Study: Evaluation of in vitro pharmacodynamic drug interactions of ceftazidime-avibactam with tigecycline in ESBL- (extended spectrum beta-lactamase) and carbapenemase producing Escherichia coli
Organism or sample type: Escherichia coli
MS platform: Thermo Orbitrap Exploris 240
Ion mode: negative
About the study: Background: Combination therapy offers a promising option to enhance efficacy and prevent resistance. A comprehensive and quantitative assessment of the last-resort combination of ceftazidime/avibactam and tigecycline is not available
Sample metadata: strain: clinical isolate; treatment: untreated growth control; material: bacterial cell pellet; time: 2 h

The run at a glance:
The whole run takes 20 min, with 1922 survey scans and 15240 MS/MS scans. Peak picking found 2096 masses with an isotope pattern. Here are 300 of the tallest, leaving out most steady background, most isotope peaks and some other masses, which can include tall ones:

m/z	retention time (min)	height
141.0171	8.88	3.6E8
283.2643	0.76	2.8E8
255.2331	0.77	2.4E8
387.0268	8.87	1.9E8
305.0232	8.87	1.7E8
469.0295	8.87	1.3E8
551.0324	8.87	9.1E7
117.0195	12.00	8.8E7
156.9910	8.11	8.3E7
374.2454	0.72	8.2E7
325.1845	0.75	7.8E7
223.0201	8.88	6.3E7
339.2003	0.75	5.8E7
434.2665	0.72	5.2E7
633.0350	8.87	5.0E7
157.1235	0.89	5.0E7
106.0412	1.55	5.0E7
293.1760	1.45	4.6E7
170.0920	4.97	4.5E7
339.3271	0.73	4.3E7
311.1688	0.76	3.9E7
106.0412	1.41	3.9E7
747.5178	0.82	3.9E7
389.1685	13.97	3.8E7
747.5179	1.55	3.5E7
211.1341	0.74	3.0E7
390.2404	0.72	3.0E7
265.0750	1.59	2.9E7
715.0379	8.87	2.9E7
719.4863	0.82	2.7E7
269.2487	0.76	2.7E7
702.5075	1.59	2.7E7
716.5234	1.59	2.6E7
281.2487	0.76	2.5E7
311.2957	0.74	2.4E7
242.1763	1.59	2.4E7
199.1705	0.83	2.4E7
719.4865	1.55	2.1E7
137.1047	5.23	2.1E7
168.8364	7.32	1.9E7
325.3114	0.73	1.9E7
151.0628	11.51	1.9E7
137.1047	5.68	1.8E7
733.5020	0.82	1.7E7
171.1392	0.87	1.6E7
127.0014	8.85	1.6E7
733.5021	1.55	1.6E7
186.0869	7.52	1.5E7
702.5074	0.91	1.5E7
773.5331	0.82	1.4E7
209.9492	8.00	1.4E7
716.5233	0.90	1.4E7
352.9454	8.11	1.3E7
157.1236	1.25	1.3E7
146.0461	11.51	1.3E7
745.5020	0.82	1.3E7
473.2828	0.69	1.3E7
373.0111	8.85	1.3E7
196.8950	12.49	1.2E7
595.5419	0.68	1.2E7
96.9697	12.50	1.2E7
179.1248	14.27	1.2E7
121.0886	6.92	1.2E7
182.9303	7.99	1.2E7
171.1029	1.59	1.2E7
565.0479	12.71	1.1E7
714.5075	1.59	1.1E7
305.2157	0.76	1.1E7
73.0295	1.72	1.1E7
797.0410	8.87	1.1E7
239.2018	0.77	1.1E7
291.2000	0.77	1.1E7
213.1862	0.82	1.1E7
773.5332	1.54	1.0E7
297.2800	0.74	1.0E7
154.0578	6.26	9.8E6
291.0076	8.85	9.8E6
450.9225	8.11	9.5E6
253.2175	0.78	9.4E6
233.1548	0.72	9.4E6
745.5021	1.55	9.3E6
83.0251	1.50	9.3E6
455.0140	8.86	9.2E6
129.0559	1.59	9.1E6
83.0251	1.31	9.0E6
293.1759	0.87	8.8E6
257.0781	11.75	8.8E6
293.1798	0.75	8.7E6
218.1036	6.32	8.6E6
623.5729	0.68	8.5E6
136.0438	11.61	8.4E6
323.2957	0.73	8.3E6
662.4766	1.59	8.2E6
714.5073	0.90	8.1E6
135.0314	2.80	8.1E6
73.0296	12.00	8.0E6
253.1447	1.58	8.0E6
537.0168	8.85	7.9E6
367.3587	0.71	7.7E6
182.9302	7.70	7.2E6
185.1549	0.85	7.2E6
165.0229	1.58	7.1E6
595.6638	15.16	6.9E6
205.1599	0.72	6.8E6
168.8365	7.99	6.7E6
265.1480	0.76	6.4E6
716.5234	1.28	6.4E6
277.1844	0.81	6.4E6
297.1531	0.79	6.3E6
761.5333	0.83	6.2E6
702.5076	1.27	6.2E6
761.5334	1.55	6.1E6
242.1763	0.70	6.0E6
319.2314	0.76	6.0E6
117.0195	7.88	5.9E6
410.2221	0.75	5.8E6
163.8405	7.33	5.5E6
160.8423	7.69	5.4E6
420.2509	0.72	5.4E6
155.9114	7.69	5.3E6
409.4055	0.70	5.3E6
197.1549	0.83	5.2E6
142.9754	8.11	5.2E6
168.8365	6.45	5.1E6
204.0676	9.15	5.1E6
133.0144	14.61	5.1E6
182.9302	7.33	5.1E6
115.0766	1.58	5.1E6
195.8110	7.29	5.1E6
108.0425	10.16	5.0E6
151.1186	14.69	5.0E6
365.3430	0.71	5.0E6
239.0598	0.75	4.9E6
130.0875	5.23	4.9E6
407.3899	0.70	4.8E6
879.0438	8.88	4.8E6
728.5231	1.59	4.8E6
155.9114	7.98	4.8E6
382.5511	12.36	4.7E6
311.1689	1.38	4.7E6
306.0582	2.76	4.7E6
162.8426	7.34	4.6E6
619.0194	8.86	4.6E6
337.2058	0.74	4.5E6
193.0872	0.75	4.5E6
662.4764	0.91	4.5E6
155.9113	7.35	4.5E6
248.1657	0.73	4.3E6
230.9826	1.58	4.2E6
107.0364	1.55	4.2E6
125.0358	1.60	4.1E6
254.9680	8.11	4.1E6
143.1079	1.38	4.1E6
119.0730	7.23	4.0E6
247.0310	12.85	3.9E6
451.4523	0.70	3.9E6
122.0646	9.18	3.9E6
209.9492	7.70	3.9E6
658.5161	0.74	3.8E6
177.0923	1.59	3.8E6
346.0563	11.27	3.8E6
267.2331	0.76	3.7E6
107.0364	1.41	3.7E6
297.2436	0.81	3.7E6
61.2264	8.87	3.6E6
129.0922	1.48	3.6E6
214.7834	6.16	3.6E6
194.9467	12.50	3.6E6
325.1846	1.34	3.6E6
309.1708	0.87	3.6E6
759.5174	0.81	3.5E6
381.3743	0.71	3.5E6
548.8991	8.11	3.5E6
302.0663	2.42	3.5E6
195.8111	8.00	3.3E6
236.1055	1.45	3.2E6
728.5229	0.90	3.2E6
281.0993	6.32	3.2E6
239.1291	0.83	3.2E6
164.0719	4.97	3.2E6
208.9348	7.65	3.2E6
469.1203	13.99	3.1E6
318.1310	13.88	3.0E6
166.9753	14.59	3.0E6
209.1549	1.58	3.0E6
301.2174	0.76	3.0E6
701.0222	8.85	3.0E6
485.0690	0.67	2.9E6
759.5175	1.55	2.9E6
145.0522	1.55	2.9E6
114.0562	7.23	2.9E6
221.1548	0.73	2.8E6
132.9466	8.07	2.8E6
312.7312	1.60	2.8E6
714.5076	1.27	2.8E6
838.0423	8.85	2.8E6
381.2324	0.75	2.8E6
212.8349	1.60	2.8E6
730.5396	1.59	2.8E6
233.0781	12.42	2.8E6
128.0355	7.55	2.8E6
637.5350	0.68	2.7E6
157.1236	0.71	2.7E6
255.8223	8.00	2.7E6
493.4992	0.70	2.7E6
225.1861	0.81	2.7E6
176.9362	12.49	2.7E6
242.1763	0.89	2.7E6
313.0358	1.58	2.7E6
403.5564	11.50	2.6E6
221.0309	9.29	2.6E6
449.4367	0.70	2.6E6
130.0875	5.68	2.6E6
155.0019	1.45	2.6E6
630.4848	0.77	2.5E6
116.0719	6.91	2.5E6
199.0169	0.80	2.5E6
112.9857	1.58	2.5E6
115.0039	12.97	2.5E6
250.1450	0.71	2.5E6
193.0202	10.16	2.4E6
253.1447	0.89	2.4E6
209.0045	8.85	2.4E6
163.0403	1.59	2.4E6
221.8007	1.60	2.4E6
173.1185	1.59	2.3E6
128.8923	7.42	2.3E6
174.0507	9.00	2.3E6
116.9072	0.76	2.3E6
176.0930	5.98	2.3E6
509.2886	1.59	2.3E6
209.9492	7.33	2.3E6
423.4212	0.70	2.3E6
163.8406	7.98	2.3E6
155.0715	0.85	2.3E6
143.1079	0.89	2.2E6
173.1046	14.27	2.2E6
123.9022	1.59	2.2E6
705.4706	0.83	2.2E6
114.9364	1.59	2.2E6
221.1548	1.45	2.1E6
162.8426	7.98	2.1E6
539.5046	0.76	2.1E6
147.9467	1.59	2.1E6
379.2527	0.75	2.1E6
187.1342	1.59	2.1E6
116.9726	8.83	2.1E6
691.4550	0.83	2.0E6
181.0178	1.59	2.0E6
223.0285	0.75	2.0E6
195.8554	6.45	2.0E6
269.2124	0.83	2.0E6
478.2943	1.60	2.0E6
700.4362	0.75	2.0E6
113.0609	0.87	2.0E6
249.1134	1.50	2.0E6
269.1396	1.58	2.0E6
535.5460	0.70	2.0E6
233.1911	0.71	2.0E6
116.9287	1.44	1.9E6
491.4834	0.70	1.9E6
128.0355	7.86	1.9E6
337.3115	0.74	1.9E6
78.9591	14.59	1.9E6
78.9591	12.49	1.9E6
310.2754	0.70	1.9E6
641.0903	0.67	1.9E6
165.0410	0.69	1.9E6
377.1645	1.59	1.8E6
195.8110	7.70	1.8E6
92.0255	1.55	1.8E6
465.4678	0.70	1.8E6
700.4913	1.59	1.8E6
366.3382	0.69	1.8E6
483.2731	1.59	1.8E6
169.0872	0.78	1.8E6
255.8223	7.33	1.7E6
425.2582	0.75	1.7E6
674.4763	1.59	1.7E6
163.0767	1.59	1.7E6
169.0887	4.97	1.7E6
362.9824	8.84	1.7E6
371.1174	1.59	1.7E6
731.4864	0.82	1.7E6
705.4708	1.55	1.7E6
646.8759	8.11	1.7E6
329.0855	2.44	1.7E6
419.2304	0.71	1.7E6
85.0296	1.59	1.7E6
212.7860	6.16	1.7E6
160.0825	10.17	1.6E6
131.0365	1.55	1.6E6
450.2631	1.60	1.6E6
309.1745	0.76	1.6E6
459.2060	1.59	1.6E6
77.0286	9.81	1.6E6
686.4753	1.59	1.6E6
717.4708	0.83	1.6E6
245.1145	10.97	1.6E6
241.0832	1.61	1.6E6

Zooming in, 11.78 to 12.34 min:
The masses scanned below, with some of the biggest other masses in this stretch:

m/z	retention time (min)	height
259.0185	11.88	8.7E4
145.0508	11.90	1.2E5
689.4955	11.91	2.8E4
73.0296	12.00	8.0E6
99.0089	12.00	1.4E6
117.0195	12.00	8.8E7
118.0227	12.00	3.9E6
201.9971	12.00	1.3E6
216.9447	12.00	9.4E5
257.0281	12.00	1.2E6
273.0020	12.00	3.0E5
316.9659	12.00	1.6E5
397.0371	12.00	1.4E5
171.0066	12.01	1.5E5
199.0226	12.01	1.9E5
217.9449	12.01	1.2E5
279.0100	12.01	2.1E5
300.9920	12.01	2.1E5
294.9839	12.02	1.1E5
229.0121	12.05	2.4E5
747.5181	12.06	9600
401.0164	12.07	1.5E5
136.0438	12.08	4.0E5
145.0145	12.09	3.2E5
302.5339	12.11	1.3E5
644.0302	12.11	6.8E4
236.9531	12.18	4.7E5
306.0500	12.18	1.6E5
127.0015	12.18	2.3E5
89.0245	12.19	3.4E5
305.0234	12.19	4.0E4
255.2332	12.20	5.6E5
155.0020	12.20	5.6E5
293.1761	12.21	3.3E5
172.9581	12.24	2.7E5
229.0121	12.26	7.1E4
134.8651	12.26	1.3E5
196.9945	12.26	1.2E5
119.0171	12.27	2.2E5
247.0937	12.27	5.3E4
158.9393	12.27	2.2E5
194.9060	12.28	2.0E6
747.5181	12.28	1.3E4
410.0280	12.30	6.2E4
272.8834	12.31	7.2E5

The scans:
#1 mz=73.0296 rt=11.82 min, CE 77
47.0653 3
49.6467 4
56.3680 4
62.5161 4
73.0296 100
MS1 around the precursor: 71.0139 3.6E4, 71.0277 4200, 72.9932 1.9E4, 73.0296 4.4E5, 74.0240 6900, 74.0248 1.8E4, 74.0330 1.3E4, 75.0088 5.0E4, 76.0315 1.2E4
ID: The ion is C3H5O2-. May be an in-source fragment.

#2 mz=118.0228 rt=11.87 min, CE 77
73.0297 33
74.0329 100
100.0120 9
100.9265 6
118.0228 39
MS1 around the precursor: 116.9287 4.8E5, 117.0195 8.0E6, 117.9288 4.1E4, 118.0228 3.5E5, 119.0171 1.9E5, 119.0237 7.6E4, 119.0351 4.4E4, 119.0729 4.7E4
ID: The ion is C4H5O4-. The selected precursor is its M+1 isotope peak.

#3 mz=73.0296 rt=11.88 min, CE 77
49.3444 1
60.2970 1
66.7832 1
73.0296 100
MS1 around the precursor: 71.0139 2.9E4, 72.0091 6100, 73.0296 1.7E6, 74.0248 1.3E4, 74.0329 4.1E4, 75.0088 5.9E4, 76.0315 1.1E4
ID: The ion is C3H5O2-. May be an in-source fragment.

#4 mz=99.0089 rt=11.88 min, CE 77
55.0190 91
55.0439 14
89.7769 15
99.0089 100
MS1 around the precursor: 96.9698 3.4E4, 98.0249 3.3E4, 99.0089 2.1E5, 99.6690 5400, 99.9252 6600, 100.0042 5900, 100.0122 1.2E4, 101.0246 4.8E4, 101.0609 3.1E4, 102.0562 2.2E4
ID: C4H3O3-; most likely C4H4O3 as [M-H]-. No structure assigned. (p = 0.96).
Structure candidates for C4H4O3 [M-H]-, most likely first: Succinic anhydride, O=C1CCC(=O)O1, p=0.08 | O=C(O)C1=CC1O (in silico), p=0.03 | other, p=0.89
Peak formulas, by exact mass: 55.0190 C3H3O- loss of CO2 | 99.0089 precursor

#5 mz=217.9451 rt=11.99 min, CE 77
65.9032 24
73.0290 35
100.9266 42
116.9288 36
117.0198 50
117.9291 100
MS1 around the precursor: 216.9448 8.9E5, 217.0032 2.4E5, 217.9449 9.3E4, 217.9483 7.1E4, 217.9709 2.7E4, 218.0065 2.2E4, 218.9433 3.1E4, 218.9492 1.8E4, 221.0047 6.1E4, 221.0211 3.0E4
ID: Reads as inorganic or metal-containing ion. (p = 0.65) The spectrum may be mixed.

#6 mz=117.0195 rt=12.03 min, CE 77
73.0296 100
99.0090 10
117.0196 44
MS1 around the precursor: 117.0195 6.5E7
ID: C4H5O4-; most likely C4H6O4 as [M-H]-. No structure assigned. (p = 0.99).
Structure candidates for C4H6O4 [M-H]-, most likely first: Succinic acid, O=C(O)CCC(=O)O, p=0.36 | other, p=0.64
Peak formulas, by exact mass: 73.0296 C3H5O2- loss of CO2 | 99.0090 C4H3O3- loss of H2O | 117.0196 precursor

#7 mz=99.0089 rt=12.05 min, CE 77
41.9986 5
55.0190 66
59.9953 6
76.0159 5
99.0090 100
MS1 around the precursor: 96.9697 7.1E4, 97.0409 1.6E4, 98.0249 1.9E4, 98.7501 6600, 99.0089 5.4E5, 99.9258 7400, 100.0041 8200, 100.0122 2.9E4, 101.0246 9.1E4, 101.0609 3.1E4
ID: C4H3O3-; most likely C4H4O3 as [M-H]-. No structure assigned. (p = 0.98).
Peak formulas, by exact mass: 55.0190 C3H3O- loss of CO2 | 99.0090 precursor

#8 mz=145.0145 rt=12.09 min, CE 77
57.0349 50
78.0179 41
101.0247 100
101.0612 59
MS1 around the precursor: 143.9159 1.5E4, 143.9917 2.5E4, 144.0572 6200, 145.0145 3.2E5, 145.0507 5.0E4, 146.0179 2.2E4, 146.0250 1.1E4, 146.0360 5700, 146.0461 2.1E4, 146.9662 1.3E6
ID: The ion is C5H5O5-. (p = 0.98).
Peak formulas, by exact mass: 57.0349 C3H5O- loss of C2O4 | 101.0247 C4H5O3- loss of CO2

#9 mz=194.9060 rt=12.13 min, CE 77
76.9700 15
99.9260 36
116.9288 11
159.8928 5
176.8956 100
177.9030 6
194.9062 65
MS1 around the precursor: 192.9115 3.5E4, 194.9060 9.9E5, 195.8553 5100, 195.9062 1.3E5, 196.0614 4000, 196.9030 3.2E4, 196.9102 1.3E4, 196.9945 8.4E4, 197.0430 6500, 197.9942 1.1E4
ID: Reads as inorganic or metal-containing ion. (p = 0.80)

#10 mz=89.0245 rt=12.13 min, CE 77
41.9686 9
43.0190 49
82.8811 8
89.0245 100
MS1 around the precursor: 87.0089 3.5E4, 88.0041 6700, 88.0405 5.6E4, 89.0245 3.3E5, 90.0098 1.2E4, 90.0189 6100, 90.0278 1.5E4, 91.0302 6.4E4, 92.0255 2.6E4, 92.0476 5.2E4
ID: The ion is C3H5O3-. (p = 1.00).
Peak formulas, by exact mass: 43.0190 C2H3O- loss of CH2O2 | 89.0245 precursor

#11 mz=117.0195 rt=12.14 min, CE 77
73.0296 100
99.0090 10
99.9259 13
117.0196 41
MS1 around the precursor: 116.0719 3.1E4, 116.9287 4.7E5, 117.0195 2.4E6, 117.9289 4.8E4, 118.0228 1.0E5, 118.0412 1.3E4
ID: [M-H]- of C4H6O4; best candidate, uncertain: Succinic acid, O=C(O)CCC(=O)O. (p = 0.60).
Structure candidates for C4H6O4 [M-H]-, most likely first: Succinic acid, O=C(O)CCC(=O)O, p=0.60 | other, p=0.40
Peak formulas, by exact mass: 73.0296 C3H5O2- loss of CO2 | 99.0090 C4H3O3- loss of H2O | 117.0196 precursor

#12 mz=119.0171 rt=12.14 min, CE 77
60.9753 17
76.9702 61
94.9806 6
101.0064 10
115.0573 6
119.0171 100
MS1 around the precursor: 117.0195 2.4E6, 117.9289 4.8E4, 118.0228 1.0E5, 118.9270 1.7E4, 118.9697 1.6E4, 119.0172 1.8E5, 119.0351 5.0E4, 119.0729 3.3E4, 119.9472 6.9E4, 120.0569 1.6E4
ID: Tentative composition C4H7O2S-. (p = 0.51).
Peak formulas, by exact mass: 60.9753 CHOS- loss of C3H6O | 76.9702 CHO2S- loss of C3H6 | 101.0064 C4H5OS- loss of H2O | 119.0171 precursor

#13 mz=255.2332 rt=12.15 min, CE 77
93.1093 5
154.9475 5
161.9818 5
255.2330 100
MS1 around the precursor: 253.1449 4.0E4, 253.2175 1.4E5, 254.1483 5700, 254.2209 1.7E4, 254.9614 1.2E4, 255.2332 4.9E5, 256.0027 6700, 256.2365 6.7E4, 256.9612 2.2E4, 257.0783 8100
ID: The ion is C16H31O2-.

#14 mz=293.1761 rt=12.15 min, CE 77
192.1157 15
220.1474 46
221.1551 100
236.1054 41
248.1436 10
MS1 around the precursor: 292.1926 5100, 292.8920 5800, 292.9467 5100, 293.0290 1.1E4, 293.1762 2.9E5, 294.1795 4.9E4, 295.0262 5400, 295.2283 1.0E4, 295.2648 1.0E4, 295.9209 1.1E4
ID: The ion is C17H25O4-. (p = 1.00).
Peak formulas, by exact mass: 192.1157 C12H16O2-• | 220.1474 C14H20O2-• | 221.1551 C14H21O2- loss of C3H4O2 | 236.1054 C13H16O4-•

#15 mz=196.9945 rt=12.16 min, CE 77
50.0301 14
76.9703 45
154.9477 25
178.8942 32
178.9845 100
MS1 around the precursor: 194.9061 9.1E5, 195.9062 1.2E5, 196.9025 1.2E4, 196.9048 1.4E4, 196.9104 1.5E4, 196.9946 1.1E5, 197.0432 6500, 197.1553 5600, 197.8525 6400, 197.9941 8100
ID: Reads as inorganic or metal-containing ion. (p = 0.80)

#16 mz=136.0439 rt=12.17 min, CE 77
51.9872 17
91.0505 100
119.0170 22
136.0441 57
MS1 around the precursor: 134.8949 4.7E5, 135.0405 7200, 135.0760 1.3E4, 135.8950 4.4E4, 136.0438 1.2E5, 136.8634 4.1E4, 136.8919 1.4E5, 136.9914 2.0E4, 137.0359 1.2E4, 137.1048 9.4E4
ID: Tentative composition C4H10NO2S-. A better scan would help confirm this.

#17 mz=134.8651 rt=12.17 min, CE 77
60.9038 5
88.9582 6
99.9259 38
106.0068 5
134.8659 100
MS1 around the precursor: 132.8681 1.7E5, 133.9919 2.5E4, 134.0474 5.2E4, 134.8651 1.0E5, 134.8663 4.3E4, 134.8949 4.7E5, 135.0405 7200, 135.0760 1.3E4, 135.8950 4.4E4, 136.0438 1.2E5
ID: Reads as inorganic or metal-containing ion. (p = 0.65) The spectrum may be mixed.

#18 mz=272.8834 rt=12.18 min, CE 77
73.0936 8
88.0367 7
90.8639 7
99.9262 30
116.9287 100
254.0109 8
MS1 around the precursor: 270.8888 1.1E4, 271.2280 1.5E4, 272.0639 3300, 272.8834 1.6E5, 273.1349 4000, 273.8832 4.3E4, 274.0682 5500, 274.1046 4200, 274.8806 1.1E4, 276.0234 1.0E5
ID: Reads as inorganic or metal-containing ion. (p = 0.65)

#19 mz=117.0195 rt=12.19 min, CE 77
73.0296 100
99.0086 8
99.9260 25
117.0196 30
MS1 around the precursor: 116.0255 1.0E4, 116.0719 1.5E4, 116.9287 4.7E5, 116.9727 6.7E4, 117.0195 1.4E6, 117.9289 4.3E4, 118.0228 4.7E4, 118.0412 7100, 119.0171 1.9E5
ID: [M-H]- of C4H6O4; best candidate, uncertain: Succinic acid, O=C(O)CCC(=O)O. (p = 0.60).
Structure candidates for C4H6O4 [M-H]-, most likely first: Succinic acid, O=C(O)CCC(=O)O, p=0.60 | other, p=0.40
Peak formulas, by exact mass: 73.0296 C3H5O2- loss of CO2 | 99.0086 C4H3O3- loss of H2O | 117.0196 precursor

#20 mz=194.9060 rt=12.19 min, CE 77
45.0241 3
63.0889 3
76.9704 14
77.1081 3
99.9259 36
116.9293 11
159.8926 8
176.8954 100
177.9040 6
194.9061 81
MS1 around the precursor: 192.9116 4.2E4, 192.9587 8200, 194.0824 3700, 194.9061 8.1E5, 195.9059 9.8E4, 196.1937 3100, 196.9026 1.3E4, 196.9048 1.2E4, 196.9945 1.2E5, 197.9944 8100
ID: Reads as inorganic or metal-containing ion. (p = 0.80)

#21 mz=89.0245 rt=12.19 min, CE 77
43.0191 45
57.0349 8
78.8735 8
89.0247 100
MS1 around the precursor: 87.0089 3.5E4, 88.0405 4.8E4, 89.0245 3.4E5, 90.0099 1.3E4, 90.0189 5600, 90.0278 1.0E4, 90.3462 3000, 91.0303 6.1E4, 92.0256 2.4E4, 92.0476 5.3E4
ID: The ion is C3H5O3-. (p = 1.00).
Peak formulas, by exact mass: 43.0191 C2H3O- loss of CH2O2 | 89.0247 precursor

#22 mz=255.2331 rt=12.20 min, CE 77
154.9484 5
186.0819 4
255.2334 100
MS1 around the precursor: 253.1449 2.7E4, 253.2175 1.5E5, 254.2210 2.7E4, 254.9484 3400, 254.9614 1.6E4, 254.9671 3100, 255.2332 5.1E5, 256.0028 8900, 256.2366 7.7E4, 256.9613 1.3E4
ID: The ion is C16H31O2-. A better scan would help confirm this.

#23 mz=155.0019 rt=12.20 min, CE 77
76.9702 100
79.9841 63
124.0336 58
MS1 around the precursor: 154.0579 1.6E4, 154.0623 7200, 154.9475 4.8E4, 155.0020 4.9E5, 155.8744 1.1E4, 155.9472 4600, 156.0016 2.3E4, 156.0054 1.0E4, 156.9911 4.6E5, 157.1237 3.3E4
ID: Tentative composition C3H7O5S-.

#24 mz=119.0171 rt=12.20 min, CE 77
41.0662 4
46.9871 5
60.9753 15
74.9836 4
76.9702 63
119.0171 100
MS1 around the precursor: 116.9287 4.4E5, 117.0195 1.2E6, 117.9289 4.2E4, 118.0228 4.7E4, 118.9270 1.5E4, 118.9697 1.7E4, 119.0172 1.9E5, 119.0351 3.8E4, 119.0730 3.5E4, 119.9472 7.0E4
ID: Reads as inorganic or metal-containing ion. A better scan would help confirm this. (p = 0.78)

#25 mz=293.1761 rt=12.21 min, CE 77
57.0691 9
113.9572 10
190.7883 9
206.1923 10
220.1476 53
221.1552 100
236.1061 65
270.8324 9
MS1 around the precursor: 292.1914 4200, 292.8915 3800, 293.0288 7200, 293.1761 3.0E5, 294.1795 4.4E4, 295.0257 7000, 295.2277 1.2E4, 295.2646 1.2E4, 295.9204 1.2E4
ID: Formula candidates: C17H25O4-, score 0.84.

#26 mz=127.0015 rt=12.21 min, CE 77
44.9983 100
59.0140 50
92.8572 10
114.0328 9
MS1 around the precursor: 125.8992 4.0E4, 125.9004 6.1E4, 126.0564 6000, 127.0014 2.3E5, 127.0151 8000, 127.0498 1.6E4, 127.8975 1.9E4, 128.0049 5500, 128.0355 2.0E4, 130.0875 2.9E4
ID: Probably not a sample metabolite as such: salt cluster ion, C3H4O4Na-. A better scan would help confirm this. (p = 0.95)

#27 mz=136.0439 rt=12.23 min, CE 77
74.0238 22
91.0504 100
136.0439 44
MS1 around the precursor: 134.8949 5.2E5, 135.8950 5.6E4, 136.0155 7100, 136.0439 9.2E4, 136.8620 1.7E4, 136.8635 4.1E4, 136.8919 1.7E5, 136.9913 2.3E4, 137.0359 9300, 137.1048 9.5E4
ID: Tentative composition C4H10NO2S-. A better scan would help confirm this.

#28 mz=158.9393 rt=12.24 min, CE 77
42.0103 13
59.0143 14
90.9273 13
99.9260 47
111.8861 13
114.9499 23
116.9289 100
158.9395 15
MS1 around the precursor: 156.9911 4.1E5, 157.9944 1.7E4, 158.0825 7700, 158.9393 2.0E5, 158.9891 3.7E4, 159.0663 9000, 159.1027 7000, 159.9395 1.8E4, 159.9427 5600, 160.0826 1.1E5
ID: Reads as inorganic or metal-containing ion. (p = 0.80)

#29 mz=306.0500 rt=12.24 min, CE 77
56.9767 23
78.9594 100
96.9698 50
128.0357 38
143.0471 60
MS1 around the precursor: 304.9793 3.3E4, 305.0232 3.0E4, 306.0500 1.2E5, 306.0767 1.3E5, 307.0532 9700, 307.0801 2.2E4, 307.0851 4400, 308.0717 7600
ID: Likely 2'-deoxycytidine 5'-monophosphate, Nc1ccn(C2CC(O)C(COP(=O)(O)O)O2)c(=O)n1 (C9H14N3O7P, [M-H]-). (p = 0.88) The spectrum may be mixed.
Structure candidates for C9H14N3O7P [M-H]-, most likely first: 2'-deoxycytidine 5'-monophosphate, Nc1ccn(C2CC(O)C(COP(=O)(O)O)O2)c(=O)n1, p=0.88 | other, p=0.12
Peak formulas, by exact mass: 78.9594 O3P- metaphosphate | 96.9698 H2O4P- dihydrogen phosphate | 128.0357 C5H6NO3-

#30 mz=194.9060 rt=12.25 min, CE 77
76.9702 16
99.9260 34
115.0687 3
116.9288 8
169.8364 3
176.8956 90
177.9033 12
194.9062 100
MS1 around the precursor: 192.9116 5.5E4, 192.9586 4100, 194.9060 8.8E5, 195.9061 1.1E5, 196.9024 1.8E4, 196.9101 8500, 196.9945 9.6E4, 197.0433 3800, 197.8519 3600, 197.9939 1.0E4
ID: Reads as inorganic or metal-containing ion. (p = 0.80)

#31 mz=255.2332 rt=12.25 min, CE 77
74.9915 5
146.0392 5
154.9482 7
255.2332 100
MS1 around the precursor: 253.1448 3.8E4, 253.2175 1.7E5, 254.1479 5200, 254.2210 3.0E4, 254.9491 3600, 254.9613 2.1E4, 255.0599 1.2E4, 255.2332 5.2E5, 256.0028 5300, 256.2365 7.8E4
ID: The ion is C16H31O2-.

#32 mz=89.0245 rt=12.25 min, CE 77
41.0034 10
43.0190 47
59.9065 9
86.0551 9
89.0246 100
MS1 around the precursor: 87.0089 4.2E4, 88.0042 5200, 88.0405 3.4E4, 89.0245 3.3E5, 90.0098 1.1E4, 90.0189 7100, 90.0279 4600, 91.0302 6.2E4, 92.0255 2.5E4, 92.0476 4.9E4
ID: The ion is C3H5O3-. (p = 1.00).
Peak formulas, by exact mass: 41.0034 C2HO- loss of CH4O2 | 43.0190 C2H3O- loss of CH2O2 | 89.0246 precursor

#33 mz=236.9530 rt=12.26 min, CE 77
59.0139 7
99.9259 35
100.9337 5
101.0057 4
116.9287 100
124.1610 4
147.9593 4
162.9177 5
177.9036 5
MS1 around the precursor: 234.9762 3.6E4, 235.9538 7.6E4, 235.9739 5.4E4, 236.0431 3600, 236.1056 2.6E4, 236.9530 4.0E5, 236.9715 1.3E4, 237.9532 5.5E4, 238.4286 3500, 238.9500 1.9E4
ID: Reads as inorganic or metal-containing ion. A better scan would help confirm this. (p = 0.78)

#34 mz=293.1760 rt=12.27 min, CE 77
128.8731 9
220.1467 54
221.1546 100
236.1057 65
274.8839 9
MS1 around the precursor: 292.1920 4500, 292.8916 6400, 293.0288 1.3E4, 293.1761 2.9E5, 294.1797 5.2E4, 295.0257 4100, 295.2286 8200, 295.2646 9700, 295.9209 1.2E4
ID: Formula candidates: C17H25O4-, score 0.88.

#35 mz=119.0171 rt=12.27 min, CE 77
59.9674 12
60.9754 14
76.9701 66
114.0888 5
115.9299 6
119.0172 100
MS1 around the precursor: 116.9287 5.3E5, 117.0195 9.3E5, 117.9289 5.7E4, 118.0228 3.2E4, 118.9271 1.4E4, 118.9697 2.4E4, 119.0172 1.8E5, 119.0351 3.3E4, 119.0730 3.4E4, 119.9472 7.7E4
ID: Tentative composition C4H7O2S-. (p = 0.51). Class: Sulfonyls.
Peak formulas, by exact mass: 60.9754 CHOS- loss of C3H6O | 76.9701 CHO2S- loss of C3H6 | 119.0172 precursor

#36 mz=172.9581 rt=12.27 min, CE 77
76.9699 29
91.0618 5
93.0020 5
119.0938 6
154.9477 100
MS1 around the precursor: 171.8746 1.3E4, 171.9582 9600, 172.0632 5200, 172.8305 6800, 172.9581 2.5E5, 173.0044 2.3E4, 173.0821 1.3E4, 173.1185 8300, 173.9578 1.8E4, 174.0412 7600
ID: Tentative composition C2H5O5S2-. A better scan would help confirm this. (p = 0.84).
Peak formulas, by exact mass: 76.9699 CHO2S- loss of CH4O3S | 93.0020 C2H5O2S- loss of SO3 | 154.9477 C2H3O4S2- loss of H2O

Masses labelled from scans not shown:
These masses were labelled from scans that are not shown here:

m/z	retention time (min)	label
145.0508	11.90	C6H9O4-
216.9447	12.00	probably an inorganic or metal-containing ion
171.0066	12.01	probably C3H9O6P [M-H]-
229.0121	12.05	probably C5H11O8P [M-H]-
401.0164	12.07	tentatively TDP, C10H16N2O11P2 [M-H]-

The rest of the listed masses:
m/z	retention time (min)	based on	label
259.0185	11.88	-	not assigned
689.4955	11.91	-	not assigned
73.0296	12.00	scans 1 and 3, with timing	C3H5O2-, probably an in-source fragment of the molecule that gives 117.0195 (tentatively Succinic acid)
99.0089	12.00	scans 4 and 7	probably C4H4O3 [M-H]-
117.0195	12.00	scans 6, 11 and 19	tentatively Succinic acid, C4H6O4 [M-H]-
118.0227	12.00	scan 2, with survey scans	probably an isotope peak of 117.0195
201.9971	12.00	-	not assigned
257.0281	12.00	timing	probably [2M+Na-2H]- of the molecule that gives 117.0195 (tentatively Succinic acid)
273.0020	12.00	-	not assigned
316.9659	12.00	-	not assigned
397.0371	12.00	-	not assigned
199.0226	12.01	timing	probably [M-H+CH3COONa]- of the molecule that gives 117.0195 (tentatively Succinic acid)
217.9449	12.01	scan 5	probably an inorganic or metal-containing ion
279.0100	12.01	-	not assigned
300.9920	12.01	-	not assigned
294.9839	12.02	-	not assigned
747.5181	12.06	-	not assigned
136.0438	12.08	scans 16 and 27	tentatively C4H10NO2S-
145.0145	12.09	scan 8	C5H5O5-
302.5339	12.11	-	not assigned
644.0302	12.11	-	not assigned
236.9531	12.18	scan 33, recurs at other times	probably an inorganic or metal-containing ion (perhaps background, or a peak's tail)
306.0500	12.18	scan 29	likely 2'-deoxycytidine 5'-monophosphate, C9H14N3O7P [M-H]- (the spectrum may be mixed)
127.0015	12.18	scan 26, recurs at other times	probably a salt cluster ion (perhaps background, or a peak's tail)
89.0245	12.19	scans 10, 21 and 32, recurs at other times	C3H5O3- (perhaps background, or a peak's tail)
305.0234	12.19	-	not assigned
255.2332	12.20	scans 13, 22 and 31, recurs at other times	probably C16H31O2- (perhaps background, or a peak's tail)
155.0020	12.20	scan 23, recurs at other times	tentatively C3H7O5S- (perhaps background, or a peak's tail)
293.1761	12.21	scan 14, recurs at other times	C17H25O4- (perhaps background, or a peak's tail)
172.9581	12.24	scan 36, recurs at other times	tentatively C2H5O5S2- (perhaps background, or a peak's tail)
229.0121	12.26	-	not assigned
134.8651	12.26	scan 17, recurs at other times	probably an inorganic or metal-containing ion (perhaps background, or a peak's tail)
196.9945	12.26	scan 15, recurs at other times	probably an inorganic or metal-containing ion (perhaps background, or a peak's tail)
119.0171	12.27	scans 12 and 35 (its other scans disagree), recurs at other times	tentatively C4H7O2S- (perhaps background, or a peak's tail)
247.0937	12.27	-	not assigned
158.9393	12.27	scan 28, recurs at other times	probably an inorganic or metal-containing ion (perhaps background, or a peak's tail)
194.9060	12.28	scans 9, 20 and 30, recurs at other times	probably an inorganic or metal-containing ion (perhaps background, or a peak's tail)
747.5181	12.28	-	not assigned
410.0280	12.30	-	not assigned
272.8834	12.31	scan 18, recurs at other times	probably an inorganic or metal-containing ion (perhaps background, or a peak's tail)

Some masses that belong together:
- At 12.00 min, 4 masses probably come from one molecule, tentatively Succinic acid (C4H6O4): 117.0195 [M-H]-, 199.0226 [M-H+CH3COONa]-, 257.0281 [2M+Na-2H]- and 73.0296 fragment.